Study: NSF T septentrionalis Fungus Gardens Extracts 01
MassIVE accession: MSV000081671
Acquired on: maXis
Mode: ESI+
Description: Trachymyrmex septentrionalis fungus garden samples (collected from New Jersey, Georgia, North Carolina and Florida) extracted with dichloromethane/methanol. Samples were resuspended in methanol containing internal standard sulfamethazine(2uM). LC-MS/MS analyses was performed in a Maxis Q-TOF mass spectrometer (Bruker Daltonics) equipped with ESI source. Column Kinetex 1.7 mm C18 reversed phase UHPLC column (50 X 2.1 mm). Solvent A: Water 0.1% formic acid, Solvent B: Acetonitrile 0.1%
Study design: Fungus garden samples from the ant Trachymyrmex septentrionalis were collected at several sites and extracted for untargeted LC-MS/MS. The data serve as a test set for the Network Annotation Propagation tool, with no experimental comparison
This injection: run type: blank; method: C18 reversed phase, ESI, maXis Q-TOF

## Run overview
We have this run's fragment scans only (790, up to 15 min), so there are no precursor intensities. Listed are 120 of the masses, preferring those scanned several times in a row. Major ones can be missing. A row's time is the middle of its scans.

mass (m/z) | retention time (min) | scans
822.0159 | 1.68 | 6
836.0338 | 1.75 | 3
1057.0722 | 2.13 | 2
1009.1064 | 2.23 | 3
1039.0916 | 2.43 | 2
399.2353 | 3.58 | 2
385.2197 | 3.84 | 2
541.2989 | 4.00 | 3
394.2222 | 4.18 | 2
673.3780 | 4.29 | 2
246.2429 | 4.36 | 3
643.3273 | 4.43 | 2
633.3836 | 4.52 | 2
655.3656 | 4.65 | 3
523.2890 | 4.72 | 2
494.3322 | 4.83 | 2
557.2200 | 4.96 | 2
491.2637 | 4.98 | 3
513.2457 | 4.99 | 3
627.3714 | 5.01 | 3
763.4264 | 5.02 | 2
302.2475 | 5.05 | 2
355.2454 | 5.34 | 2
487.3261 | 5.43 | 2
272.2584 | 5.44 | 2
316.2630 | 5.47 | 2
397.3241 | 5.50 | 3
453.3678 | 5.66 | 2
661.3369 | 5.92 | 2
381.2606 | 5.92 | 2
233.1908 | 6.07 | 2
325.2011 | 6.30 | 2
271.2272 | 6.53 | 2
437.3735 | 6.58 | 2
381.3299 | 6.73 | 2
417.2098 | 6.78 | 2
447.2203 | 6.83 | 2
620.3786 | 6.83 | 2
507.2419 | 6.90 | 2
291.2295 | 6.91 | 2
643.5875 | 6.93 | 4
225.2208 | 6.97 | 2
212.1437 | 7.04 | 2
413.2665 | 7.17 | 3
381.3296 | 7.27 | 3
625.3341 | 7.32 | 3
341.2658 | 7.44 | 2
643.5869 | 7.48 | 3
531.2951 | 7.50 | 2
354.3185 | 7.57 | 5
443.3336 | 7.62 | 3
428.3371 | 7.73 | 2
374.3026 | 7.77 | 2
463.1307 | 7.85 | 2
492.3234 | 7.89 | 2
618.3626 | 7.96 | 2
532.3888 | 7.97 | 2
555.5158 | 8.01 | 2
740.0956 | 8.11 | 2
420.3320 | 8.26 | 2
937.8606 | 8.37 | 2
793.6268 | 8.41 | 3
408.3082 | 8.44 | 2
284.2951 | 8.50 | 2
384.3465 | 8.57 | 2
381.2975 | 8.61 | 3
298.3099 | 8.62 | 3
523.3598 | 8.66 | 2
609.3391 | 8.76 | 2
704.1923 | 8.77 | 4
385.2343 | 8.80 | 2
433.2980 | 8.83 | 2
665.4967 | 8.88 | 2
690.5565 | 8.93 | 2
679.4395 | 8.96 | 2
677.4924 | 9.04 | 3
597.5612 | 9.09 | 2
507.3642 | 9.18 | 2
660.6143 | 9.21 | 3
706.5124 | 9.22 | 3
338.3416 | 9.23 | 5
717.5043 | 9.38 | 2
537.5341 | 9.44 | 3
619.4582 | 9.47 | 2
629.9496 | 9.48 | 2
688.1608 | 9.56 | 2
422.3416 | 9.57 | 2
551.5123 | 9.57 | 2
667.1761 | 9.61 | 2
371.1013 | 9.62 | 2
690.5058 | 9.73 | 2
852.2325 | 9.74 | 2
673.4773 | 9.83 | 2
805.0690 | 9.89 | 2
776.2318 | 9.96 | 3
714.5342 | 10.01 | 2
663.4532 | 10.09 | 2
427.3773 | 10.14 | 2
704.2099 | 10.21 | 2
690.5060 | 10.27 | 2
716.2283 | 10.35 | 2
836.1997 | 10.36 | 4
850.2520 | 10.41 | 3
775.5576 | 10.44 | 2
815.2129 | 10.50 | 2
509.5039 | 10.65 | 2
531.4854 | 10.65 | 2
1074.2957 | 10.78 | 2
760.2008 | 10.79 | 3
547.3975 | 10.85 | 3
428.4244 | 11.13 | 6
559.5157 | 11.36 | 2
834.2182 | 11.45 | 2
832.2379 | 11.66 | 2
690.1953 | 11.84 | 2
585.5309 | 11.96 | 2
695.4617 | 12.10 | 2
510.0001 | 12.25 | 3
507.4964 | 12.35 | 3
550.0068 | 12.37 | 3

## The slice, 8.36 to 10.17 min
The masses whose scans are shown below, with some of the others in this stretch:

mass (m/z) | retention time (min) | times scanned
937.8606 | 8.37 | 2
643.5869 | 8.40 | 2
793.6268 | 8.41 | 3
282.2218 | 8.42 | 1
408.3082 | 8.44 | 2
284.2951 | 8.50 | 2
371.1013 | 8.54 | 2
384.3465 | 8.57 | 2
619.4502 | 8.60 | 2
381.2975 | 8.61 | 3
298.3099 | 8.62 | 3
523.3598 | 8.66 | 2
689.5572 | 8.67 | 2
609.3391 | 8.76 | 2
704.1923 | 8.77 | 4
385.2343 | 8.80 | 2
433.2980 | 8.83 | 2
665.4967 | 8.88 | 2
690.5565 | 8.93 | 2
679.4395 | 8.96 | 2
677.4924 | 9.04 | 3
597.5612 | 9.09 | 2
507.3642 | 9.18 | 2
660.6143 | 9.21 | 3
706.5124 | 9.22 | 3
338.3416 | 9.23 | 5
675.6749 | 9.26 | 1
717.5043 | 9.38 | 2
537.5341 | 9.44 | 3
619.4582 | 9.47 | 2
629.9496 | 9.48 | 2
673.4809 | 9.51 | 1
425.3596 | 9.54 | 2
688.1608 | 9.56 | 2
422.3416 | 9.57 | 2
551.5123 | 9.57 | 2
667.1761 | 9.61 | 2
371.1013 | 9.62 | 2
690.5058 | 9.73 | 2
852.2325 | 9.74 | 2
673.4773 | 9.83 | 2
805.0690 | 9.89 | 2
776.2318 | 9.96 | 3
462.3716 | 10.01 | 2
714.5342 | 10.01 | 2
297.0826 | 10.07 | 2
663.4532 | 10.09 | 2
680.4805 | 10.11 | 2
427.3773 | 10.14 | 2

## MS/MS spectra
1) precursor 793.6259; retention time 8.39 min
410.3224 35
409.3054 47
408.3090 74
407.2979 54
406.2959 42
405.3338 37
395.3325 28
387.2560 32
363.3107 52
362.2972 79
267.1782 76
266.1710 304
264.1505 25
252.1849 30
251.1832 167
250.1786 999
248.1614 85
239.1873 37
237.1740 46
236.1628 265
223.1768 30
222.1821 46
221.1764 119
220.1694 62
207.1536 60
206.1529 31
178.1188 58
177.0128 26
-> Best ion formula, uncertain: C44H86N2NaO8+.
Assigned peaks: 406.2959: C24H40NO4+ | 363.3107: C20H43O5+ | 250.1786: C13H25NNaO2+ | 248.1614: C13H23NNaO2+ | 236.1628: C12H23NNaO2+ | 221.1764: C14H23NO+• | 220.1694: C14H22NO+

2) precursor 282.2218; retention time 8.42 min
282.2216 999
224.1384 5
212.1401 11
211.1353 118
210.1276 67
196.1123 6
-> Ion formula C20H28N+; adduct and structure open.
Assigned peaks: 282.2216: precursor | 211.1353: C15H17N+• | 210.1276: C15H16N+ (C5H12 lost) | 196.1123: C14H14N+ (C6H14 lost)

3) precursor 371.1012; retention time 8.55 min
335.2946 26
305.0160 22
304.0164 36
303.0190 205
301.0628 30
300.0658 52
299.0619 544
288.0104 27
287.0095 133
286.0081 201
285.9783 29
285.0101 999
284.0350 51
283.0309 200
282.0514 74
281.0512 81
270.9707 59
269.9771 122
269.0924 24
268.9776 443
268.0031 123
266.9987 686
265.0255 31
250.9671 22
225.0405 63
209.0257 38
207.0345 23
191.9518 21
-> Reads as siloxane background ion.

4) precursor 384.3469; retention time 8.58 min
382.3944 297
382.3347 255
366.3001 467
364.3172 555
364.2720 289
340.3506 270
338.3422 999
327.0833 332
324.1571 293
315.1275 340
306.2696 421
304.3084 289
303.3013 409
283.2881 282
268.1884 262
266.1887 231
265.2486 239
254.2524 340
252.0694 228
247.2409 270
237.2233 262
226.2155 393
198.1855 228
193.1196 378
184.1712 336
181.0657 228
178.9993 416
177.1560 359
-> Ion formula C23H46NO3+; adduct and structure open.

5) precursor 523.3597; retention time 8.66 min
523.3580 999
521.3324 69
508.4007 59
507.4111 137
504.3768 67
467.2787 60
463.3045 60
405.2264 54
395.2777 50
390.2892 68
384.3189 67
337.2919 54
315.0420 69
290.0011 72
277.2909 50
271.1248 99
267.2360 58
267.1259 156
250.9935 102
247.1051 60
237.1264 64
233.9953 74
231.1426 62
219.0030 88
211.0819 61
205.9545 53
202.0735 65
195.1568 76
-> Best ion formula, uncertain: C28H52NaO7+. Another ion of the same compound would help confirm this.

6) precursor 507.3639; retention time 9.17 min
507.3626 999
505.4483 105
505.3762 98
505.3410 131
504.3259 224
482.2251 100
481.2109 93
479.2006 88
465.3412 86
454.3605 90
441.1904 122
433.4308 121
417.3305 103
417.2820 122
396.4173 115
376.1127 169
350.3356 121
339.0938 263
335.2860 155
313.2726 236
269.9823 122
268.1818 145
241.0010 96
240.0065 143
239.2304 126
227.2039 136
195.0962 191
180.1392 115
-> Best ion formula, uncertain: C28H52NaO6+. Another ion of the same compound would help confirm this. Much of the strong signal is not assigned to this ion.

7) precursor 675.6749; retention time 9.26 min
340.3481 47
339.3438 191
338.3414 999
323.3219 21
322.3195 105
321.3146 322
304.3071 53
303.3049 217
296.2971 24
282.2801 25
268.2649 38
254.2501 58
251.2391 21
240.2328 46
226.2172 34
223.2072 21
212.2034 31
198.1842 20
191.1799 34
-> Ion formula C44H87N2O2+; adduct and structure open.
Assigned peaks: 338.3414: C22H44NO+ | 321.3146: C22H41O+ | 303.3049: C22H39+ | 240.2328: C15H30NO+

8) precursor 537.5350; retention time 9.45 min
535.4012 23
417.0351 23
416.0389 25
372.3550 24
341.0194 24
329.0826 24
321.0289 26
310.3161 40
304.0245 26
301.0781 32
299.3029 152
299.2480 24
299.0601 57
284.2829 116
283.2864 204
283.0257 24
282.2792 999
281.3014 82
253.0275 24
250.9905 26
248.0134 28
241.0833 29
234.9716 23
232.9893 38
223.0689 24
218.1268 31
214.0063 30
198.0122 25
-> Tentatively N-[2-(hexadecanoylamino)ethyl]hexadecanamide, CCCCCCCCCCCCCCCC(=O)NCCNC(=O)CCCCCCCCCCCCCCC or a related isomer (C34H68N2O2, [M+H]+).
Assigned peaks: 282.2792: C18H36NO+
Structure candidates for C34H68N2O2 [M+H]+, most likely first: N-[2-(hexadecanoylamino)ethyl]hexadecanamide, CCCCCCCCCCCCCCCC(=O)NCCNC(=O)CCCCCCCCCCCCCCC: 39% | other: 61%

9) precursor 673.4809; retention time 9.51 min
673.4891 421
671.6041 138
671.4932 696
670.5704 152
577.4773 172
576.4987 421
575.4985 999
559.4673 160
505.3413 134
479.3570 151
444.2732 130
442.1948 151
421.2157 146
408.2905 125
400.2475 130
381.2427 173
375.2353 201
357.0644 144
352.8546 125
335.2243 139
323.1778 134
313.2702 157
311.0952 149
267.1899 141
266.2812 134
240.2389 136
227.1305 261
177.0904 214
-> Ion formula C37H70O8P+; adduct and structure open. This scan alone may not settle the call.

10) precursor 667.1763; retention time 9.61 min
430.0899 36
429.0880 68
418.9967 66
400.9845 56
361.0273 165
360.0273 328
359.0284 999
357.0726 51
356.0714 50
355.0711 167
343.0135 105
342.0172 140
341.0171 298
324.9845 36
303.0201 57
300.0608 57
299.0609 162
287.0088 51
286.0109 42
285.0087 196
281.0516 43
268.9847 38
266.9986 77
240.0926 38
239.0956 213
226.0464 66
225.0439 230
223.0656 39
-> Reads as siloxane background ion.

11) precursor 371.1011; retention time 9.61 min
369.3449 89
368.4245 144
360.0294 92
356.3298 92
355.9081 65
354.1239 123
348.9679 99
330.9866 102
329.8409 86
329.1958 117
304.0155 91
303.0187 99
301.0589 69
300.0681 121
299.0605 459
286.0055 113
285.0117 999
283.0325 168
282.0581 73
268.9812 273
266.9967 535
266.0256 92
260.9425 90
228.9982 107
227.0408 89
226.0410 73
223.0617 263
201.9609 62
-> Reads as siloxane background ion. This scan alone may not settle the call.

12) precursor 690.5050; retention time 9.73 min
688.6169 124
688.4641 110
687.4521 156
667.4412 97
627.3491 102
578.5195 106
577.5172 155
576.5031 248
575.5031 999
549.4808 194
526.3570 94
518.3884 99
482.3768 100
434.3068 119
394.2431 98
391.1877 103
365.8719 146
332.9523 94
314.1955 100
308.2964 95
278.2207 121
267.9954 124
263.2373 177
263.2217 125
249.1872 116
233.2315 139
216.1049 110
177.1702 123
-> Ion formula C37H73NO8P+; adduct and structure open.

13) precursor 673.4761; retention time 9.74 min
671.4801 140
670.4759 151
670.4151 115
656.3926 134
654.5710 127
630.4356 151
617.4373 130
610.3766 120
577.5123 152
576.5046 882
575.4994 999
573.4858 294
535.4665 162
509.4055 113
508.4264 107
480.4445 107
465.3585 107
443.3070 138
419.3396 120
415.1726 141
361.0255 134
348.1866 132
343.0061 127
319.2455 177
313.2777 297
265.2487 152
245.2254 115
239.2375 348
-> Ion formula C37H70O8P+; adduct and structure open. This scan alone may not settle the call.

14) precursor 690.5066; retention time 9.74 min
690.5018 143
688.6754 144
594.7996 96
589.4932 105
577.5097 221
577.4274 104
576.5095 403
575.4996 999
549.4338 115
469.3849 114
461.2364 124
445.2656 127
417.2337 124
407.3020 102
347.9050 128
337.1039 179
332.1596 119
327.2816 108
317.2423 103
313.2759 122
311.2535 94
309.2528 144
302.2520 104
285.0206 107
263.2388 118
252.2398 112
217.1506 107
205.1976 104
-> Ion formula C37H73NO8P+; adduct and structure open.

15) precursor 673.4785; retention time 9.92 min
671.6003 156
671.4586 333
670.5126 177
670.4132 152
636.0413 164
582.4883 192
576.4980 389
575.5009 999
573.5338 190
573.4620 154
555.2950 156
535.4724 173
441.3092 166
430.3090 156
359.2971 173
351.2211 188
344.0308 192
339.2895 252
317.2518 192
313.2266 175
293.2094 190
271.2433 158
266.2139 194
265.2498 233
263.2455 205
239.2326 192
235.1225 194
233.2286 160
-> Ion formula C37H70O8P+; adduct and structure open. This scan alone may not settle the call.

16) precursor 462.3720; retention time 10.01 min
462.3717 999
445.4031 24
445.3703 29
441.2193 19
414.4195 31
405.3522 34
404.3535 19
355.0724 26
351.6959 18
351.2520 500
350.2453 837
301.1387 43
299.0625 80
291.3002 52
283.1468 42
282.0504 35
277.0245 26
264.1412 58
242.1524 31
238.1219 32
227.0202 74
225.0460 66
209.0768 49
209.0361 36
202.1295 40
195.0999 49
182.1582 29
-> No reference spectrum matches. Candidate ion formulas, none certain: C25H53NO4P+ 0.27.

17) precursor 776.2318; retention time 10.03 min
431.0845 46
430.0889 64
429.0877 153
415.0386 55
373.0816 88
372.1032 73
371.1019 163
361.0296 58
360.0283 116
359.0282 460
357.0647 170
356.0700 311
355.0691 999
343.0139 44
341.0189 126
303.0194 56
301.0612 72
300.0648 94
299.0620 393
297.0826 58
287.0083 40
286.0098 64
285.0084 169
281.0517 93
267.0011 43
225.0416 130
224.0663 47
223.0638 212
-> Reads as siloxane background ion.

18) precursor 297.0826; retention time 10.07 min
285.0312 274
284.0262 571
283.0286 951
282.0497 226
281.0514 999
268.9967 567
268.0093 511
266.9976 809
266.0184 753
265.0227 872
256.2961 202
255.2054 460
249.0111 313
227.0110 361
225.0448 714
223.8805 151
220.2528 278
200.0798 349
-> Reads as siloxane background ion. This scan alone may not settle the call.

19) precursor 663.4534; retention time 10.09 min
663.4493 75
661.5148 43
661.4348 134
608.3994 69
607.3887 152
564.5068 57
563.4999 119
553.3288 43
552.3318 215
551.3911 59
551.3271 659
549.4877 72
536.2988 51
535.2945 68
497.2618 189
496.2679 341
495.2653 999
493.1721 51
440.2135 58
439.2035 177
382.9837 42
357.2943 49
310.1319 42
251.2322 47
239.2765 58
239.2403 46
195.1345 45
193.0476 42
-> Likely Tris(2,4-di-tert-butylphenyl)phosphate, CC(C)(C)c1ccc(OP(=O)(Oc2ccc(C(C)(C)C)cc2C(C)(C)C)Oc2ccc(C(C)(C)C)cc2C(C)(C)C)c(C(C)(C)C)c1 (C42H63O4P, [M+H]+).
Assigned peaks: 663.4493: precursor | 607.3887: C38H56O4P+ (C4H8 lost) | 551.3271: C34H48O4P+ | 535.2945: C33H44O4P+ | 495.2653: C30H40O4P+ | 439.2035: C26H32O4P+
Structure candidates for C42H63O4P [M+H]+, most likely first: Tris(2,4-di-tert-butylphenyl)phosphate, CC(C)(C)c1ccc(OP(=O)(Oc2ccc(C(C)(C)C)cc2C(C)(C)C)Oc2ccc(C(C)(C)C)cc2C(C)(C)C)c(C(C)(C)C)c1: 79% | other: 21%

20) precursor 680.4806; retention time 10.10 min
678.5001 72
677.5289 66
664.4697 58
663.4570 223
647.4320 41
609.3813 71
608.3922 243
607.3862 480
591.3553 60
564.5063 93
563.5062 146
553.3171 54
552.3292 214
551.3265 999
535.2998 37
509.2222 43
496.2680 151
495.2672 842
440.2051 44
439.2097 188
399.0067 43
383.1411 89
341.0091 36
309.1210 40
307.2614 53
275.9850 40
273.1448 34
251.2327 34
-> Appears at about the same time as scan 19, and the two masses fit one molecule, C42H63O4P, as [M+H]+ there and [M+NH4]+ here. The ion is then C42H67NO4P+.
Assigned peaks: 563.5062: C39H65NO+• | 551.3265: C34H48O4P+ | 495.2672: C30H40O4P+ | 383.1411: C22H24O4P+

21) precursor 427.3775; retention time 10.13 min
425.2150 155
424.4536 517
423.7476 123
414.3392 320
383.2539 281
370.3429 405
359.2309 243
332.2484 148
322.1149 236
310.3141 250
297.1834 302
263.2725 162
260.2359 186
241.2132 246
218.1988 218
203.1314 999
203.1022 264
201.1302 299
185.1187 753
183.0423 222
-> Best ion formula, uncertain: C26H51O4+. This scan alone may not settle the call. Much of the strong signal is not assigned to this ion.

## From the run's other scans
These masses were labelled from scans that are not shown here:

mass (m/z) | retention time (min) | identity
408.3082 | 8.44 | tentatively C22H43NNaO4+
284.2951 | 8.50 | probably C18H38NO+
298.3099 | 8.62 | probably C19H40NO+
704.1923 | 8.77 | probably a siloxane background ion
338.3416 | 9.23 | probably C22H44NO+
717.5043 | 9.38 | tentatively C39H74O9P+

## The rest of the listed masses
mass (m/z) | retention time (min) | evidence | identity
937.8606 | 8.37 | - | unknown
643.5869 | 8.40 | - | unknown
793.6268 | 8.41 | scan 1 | tentatively C44H86N2NaO8+
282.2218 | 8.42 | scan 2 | C20H28N+
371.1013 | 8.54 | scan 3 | probably a siloxane background ion
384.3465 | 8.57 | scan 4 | probably C23H46NO3+
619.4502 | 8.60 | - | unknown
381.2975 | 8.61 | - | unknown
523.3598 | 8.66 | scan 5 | tentatively C28H52NaO7+
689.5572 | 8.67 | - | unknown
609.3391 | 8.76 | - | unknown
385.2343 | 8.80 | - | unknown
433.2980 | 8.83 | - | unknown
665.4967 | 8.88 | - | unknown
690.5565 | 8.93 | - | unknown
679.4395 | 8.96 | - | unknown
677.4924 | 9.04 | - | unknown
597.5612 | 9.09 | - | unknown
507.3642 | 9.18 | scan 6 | tentatively C28H52NaO6+ (the spectrum may be mixed)
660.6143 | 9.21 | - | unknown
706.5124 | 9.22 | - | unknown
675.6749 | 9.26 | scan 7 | C44H87N2O2+
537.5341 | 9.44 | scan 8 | tentatively N-[2-(hexadecanoylamino)ethyl]hexadecanamide or an isomer, C34H68N2O2 [M+H]+, usually a lab contaminant
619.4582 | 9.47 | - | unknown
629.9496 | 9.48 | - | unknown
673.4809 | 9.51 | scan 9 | probably C37H70O8P+
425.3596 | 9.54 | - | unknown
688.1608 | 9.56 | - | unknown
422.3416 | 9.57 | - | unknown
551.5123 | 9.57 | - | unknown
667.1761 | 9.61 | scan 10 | probably a siloxane background ion
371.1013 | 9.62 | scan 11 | probably a siloxane background ion
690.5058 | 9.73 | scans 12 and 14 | probably C37H73NO8P+
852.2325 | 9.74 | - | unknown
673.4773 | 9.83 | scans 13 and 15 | probably C37H70O8P+
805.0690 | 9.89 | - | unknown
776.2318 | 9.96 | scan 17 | probably a siloxane background ion
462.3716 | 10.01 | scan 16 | unknown
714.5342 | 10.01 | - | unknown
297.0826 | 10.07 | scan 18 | probably a siloxane background ion
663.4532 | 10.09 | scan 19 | likely Tris(2,4-di-tert-butylphenyl)phosphate, C42H63O4P [M+H]+, usually a lab contaminant
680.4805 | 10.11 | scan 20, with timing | probably [M+NH4]+ of the molecule that gives 663.4532 (likely Tris(2,4-di-tert-butylphenyl)phosphate), usually a lab contaminant
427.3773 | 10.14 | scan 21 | tentatively C26H51O4+ (the spectrum may be mixed)

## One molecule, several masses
- At 10.09 min, 2 masses probably come from one molecule, likely Tris(2,4-di-tert-butylphenyl)phosphate (C42H63O4P), usually a lab contaminant: 663.4532 [M+H]+ and 680.4805 [M+NH4]+.